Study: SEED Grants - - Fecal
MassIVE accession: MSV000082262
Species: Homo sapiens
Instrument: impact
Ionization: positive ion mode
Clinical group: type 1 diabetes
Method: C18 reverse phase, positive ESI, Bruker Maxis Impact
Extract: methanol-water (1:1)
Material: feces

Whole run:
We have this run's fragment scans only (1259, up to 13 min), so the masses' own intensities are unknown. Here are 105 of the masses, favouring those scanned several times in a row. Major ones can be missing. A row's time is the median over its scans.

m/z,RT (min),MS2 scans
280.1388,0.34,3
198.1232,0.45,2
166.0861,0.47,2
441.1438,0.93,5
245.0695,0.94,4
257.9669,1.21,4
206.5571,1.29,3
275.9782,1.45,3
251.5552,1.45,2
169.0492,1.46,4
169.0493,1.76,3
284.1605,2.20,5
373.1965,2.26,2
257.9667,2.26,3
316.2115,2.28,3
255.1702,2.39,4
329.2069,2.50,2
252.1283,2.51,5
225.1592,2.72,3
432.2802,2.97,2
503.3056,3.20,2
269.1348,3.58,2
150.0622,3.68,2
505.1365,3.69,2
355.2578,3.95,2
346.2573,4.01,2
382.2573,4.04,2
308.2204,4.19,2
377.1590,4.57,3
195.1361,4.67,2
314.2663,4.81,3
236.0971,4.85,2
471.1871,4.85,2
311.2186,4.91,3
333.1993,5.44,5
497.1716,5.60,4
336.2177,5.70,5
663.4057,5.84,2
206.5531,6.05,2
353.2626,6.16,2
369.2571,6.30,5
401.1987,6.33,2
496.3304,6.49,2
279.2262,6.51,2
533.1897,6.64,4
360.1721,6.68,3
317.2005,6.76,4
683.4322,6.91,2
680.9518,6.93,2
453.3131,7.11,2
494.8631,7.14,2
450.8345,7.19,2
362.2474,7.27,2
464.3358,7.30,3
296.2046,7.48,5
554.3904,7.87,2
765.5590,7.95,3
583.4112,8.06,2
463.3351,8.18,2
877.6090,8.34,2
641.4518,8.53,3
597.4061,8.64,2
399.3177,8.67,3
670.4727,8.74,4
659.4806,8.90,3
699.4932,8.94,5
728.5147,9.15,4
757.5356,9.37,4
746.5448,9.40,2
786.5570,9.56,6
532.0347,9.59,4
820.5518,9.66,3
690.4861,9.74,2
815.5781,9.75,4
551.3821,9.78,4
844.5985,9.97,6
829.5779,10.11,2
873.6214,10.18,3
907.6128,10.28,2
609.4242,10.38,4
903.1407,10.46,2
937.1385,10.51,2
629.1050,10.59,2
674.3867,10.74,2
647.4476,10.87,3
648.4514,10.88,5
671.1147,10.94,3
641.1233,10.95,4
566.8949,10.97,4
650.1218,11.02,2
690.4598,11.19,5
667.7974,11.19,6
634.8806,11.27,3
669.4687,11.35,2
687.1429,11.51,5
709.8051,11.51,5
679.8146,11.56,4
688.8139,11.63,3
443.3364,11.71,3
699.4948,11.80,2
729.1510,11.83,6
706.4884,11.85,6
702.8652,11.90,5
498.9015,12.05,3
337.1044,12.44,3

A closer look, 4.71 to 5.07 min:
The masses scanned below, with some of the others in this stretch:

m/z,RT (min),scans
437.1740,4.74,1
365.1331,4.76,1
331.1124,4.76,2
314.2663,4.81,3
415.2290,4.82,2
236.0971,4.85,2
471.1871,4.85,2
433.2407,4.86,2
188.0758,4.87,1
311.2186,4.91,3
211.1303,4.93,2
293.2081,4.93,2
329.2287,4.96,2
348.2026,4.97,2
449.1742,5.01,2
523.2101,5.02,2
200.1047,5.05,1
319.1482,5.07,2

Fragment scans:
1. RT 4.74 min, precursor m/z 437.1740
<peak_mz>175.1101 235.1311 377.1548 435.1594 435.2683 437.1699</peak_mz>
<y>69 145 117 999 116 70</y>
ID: Likely formula C20H30O9 ([M+Na]+, ion C20H30NaO9+).

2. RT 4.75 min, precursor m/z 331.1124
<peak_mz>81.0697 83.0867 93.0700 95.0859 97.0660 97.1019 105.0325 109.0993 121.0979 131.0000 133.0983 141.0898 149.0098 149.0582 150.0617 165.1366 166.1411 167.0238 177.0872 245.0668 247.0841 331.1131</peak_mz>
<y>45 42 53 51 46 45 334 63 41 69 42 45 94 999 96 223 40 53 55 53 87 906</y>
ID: Tentative formulas, best first: C11H20N2NaO8+ 0.38.

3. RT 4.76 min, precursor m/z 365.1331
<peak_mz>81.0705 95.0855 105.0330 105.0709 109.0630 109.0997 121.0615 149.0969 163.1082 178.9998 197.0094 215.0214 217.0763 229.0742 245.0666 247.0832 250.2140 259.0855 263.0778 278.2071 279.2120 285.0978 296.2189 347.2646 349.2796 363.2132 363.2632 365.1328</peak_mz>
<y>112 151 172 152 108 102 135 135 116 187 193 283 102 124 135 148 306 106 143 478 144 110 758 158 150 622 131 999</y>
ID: Tentative composition C20H22NaO5+. This ion alone may not settle the call.

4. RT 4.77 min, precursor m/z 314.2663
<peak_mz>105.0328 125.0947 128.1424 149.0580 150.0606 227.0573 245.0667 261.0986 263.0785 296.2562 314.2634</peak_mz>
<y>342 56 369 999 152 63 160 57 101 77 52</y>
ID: Tentative composition C18H36NO3+. A better scan would help confirm this. Some main peaks are unassigned, so the spectrum may be mixed.

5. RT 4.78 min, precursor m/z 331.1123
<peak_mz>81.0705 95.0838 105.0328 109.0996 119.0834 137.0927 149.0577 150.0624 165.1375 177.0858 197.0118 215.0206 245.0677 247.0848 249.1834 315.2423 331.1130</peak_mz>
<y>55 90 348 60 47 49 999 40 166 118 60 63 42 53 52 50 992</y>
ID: Tentative formulas, best first: C11H20N2NaO8+ 0.35; C13H19N2O8+ 0.09. By mass alone: 81.0705 C6H9+.

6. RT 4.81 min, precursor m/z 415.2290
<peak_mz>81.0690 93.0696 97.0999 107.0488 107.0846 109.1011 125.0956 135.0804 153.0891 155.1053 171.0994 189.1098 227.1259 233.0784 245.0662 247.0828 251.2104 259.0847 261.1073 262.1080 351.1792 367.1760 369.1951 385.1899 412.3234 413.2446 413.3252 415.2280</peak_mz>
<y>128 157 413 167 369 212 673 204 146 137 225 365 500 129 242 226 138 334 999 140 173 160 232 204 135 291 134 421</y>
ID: Tentative composition C21H35O8+. A better scan would help confirm this. (p = 0.75).
Annotated peaks:
- 385.1899: C19H29O8+ loss of C2H6
- 369.1951: C19H29O7+ loss of C2H6O
- 367.1760: C19H27O7+
- 351.1792: C19H27O6+
- 259.0847: C11H15O7+
- 247.0828: C10H15O7+
- 245.0662: C10H13O7+
- 227.1259: C12H19O4+
- 155.1053: C9H15O2+
- 135.0804: C9H11O+
- 125.0956: C8H13O+
- 109.1011: C8H13+
- 107.0846: C8H11+
- 107.0488: C7H7O+
- 97.0999: C7H13+
- 93.0696: C7H9+
- 81.0690: C6H9+

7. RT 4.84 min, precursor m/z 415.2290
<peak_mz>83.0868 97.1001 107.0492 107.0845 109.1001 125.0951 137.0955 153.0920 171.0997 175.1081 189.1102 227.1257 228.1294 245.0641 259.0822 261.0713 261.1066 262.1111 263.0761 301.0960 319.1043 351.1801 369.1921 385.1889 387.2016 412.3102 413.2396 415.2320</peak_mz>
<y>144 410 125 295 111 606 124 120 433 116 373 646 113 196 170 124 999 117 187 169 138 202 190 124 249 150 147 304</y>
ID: Tentative composition C21H35O8+. A better scan would help confirm this. (p = 0.80).
Annotated peaks:
- 415.2320: precursor
- 387.2016: C19H31O8+ loss of C2H4
- 385.1889: C19H29O8+ loss of C2H6
- 369.1921: C19H29O7+ loss of C2H6O
- 351.1801: C19H27O6+
- 263.0761: C10H15O8+
- 259.0822: C11H15O7+
- 245.0641: C10H13O7+
- 227.1257: C12H19O4+
- 153.0920: C9H13O2+
- 137.0955: C9H13O+
- 125.0951: C8H13O+
- 109.1001: C8H13+
- 107.0845: C8H11+
- 107.0492: C7H7O+
- 97.1001: C7H13+
- 83.0868: C6H11+

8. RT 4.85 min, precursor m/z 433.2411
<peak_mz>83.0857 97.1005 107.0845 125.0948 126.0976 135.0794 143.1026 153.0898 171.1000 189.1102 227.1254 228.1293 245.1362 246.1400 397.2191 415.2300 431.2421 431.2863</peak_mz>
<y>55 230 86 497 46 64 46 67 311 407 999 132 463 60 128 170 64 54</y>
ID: Composition C21H37O9+; not identified further. (p = 0.97). Class: Glycerolipids. A better scan would help confirm this.
Annotated peaks:
- 415.2300: C21H35O8+ loss of H2O
- 397.2191: C21H33O7+ loss of 2 H2O
- 245.1362: C12H21O5+
- 171.1000: C9H15O3+
- 153.0898: C9H13O2+
- 135.0794: C9H11O+
- 125.0948: C8H13O+
- 107.0845: C8H11+
- 97.1005: C7H13+
- 83.0857: C6H11+

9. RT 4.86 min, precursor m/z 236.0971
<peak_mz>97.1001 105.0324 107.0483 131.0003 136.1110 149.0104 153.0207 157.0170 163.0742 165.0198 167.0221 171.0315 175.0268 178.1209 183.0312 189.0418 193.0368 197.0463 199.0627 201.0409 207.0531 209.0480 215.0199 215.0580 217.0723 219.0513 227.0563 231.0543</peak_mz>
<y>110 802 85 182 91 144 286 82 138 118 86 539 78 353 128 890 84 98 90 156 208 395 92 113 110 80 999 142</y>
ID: Probably not a sample metabolite as such: calcium adduct ion, CaC11H18NO2+. (p = 0.69)

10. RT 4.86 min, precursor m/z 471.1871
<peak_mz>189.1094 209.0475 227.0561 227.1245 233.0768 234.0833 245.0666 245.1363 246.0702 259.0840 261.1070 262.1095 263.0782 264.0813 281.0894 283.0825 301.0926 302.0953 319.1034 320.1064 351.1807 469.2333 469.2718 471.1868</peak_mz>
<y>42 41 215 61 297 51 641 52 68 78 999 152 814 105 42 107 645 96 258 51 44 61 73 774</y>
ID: Tentative formulas, best first: C23H27N4O7+ 0.16.

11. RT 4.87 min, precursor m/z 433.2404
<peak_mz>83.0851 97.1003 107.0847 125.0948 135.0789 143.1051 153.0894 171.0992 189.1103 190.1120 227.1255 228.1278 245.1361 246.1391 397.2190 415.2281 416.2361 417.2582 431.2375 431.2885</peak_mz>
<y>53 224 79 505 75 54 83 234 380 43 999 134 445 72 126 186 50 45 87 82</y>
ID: Tentative composition C21H37O9+.
Annotated peaks:
- 397.2190: C21H33O7+ loss of 2 H2O
- 245.1361: C12H21O5+
- 227.1255: C12H19O4+
- 189.1103: C9H17O4+
- 153.0894: C9H13O2+
- 143.1051: C8H15O2+
- 135.0789: C9H11O+
- 125.0948: C8H13O+
- 107.0847: C8H11+
- 97.1003: C7H13+
- 83.0851: C6H11+

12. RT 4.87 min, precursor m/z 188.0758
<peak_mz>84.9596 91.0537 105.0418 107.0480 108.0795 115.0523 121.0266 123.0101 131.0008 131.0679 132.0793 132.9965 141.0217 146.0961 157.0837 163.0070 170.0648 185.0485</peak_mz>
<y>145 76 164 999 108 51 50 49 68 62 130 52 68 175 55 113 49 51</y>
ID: Tentative formulas, best first: C8H14NO2S+ 0.23.

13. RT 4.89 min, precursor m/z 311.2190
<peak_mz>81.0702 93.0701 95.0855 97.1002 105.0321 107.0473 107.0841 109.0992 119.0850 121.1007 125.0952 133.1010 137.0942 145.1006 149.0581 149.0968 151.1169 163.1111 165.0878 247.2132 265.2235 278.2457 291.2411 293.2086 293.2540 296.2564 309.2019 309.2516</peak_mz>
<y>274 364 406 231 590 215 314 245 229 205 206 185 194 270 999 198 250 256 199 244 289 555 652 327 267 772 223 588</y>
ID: Composition C18H31O4+; not identified further. A better scan would help confirm this. Some main peaks are unassigned, so the spectrum may be mixed.

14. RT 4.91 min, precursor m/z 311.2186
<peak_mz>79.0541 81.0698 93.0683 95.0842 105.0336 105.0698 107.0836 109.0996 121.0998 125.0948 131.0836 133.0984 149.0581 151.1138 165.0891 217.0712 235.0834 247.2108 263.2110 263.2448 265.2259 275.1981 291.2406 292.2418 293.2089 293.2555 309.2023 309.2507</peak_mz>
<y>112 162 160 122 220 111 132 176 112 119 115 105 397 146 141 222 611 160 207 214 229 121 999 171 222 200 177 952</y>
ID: Composition C18H31O4+; not identified further. A better scan would help confirm this. Some main peaks are unassigned, so the spectrum may be mixed.

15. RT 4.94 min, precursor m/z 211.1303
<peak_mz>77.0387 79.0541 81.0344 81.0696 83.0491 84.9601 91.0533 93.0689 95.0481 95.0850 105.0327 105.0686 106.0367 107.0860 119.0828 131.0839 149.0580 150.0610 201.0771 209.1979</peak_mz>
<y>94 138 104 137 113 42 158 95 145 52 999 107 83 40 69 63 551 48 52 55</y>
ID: Tentative formulas, best first: C10H20NaO3+ 0.10.

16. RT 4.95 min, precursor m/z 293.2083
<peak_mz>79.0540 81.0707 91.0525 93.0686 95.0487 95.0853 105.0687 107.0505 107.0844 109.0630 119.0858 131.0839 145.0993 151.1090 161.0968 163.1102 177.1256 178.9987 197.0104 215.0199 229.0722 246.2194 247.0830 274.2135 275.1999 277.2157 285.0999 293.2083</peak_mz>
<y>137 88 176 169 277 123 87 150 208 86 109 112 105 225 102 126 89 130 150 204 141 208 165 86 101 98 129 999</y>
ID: Composition C18H29O3+; not identified further. A better scan would help confirm this.

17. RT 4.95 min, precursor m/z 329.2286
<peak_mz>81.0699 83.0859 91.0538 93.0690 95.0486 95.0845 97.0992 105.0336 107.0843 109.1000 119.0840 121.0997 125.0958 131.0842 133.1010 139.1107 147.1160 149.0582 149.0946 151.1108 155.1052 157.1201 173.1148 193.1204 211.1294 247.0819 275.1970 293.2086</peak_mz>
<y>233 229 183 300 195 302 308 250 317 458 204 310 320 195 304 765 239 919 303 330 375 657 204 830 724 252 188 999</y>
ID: A weak lead: FA 18:2;O3, C18H32O5, [M+H]+. (p = 0.57).
Annotated peaks:
- 293.2086: C18H29O3+ loss of 2 H2O
- 155.1052: C9H15O2+
- 151.1108: C10H15O+
- 149.0946: C10H13O+
- 149.0582: C9H9O2+
- 147.1160: C11H15+
- 139.1107: C9H15O+
- 133.1010: C10H13+
- 131.0842: C10H11+
- 125.0958: C8H13O+
- 121.0997: C9H13+
- 119.0840: C9H11+
- 109.1000: C8H13+
- 107.0843: C8H11+
- 105.0336: C7H5O+
- 95.0845: C7H11+
- 95.0486: C6H7O+
- 93.0690: C7H9+
- 91.0538: C7H7+
- 83.0859: C6H11+
- 81.0699: C6H9+

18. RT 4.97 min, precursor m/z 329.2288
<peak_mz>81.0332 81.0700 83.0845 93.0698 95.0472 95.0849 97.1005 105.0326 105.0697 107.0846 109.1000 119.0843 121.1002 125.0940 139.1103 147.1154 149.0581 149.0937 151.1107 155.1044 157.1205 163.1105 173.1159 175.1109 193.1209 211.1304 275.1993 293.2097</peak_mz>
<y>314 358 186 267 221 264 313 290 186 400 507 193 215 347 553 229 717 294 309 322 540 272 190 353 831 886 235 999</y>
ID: A weak lead: FA 18:2;O3, C18H32O5, [M+H]+. (p = 0.57).
Annotated peaks:
- 293.2097: C18H29O3+ loss of 2 H2O
- 275.1993: C18H27O2+ loss of 3 H2O
- 175.1109: C12H15O+
- 173.1159: C9H17O3+
- 163.1105: C11H15O+
- 151.1107: C10H15O+
- 149.0581: C9H9O2+
- 147.1154: C11H15+
- 139.1103: C9H15O+
- 121.1002: C9H13+
- 119.0843: C9H11+
- 109.1000: C8H13+
- 107.0846: C8H11+
- 105.0697: C8H9+
- 105.0326: C7H5O+
- 97.1005: C7H13+
- 95.0849: C7H11+
- 93.0698: C7H9+
- 83.0845: C6H11+
- 81.0700: C6H9+
- 81.0332: C5H5O+

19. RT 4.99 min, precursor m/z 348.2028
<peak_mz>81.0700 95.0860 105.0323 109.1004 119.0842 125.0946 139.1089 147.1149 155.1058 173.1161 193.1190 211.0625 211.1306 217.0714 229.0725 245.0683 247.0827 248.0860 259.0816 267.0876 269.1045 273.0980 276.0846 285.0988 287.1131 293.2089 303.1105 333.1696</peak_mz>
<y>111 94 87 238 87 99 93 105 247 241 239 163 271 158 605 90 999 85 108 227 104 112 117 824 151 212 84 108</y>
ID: No annotation.

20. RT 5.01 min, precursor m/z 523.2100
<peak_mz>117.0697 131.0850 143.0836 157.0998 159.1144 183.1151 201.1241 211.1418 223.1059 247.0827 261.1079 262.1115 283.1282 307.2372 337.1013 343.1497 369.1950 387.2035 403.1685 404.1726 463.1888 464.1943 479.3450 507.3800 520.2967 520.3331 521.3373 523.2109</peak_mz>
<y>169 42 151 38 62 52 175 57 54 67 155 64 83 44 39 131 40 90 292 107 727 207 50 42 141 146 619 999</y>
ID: Tentative composition C24H36NaO11+. A better scan would help confirm this.

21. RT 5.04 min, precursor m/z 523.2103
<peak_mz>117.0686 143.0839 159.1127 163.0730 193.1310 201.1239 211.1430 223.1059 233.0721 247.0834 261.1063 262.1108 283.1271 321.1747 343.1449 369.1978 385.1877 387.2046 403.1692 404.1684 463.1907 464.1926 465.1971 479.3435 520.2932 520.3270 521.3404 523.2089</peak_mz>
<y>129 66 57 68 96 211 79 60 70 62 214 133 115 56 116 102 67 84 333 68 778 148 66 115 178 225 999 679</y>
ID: Losses from the precursor: C2H4O2 to 463.1907, C6H12O6 to 343.1449.

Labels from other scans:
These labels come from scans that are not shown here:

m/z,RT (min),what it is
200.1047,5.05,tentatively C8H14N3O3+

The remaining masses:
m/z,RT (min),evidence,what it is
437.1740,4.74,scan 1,probably C20H30O9 [M+Na]+
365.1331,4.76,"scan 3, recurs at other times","tentatively C20H22NaO5+ (perhaps background, or a peak's tail)"
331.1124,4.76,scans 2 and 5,unknown
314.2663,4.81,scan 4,tentatively C18H36NO3+ (the spectrum may be mixed)
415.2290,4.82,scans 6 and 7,tentatively C21H35O8+
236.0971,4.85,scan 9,probably a calcium adduct ion
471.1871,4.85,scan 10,unknown
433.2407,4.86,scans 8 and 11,probably C21H37O9+
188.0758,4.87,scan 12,unknown
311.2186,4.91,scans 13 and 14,probably C18H31O4+ (the spectrum may be mixed)
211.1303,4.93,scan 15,unknown
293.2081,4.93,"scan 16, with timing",probably [M+H-2H2O]+ of the molecule that gives 329.2287 (tentatively FA 18:2;O3)
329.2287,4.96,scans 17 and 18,"tentatively FA 18:2;O3, C18H32O5 [M+H]+"
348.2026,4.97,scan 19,unknown
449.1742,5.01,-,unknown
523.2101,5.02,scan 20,tentatively C24H36NaO11+
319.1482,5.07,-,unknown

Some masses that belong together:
- At 4.96 min, 2 masses probably come from one molecule, tentatively FA 18:2;O3 (C18H32O5): 329.2287 [M+H]+ and 293.2081 [M+H-2H2O]+.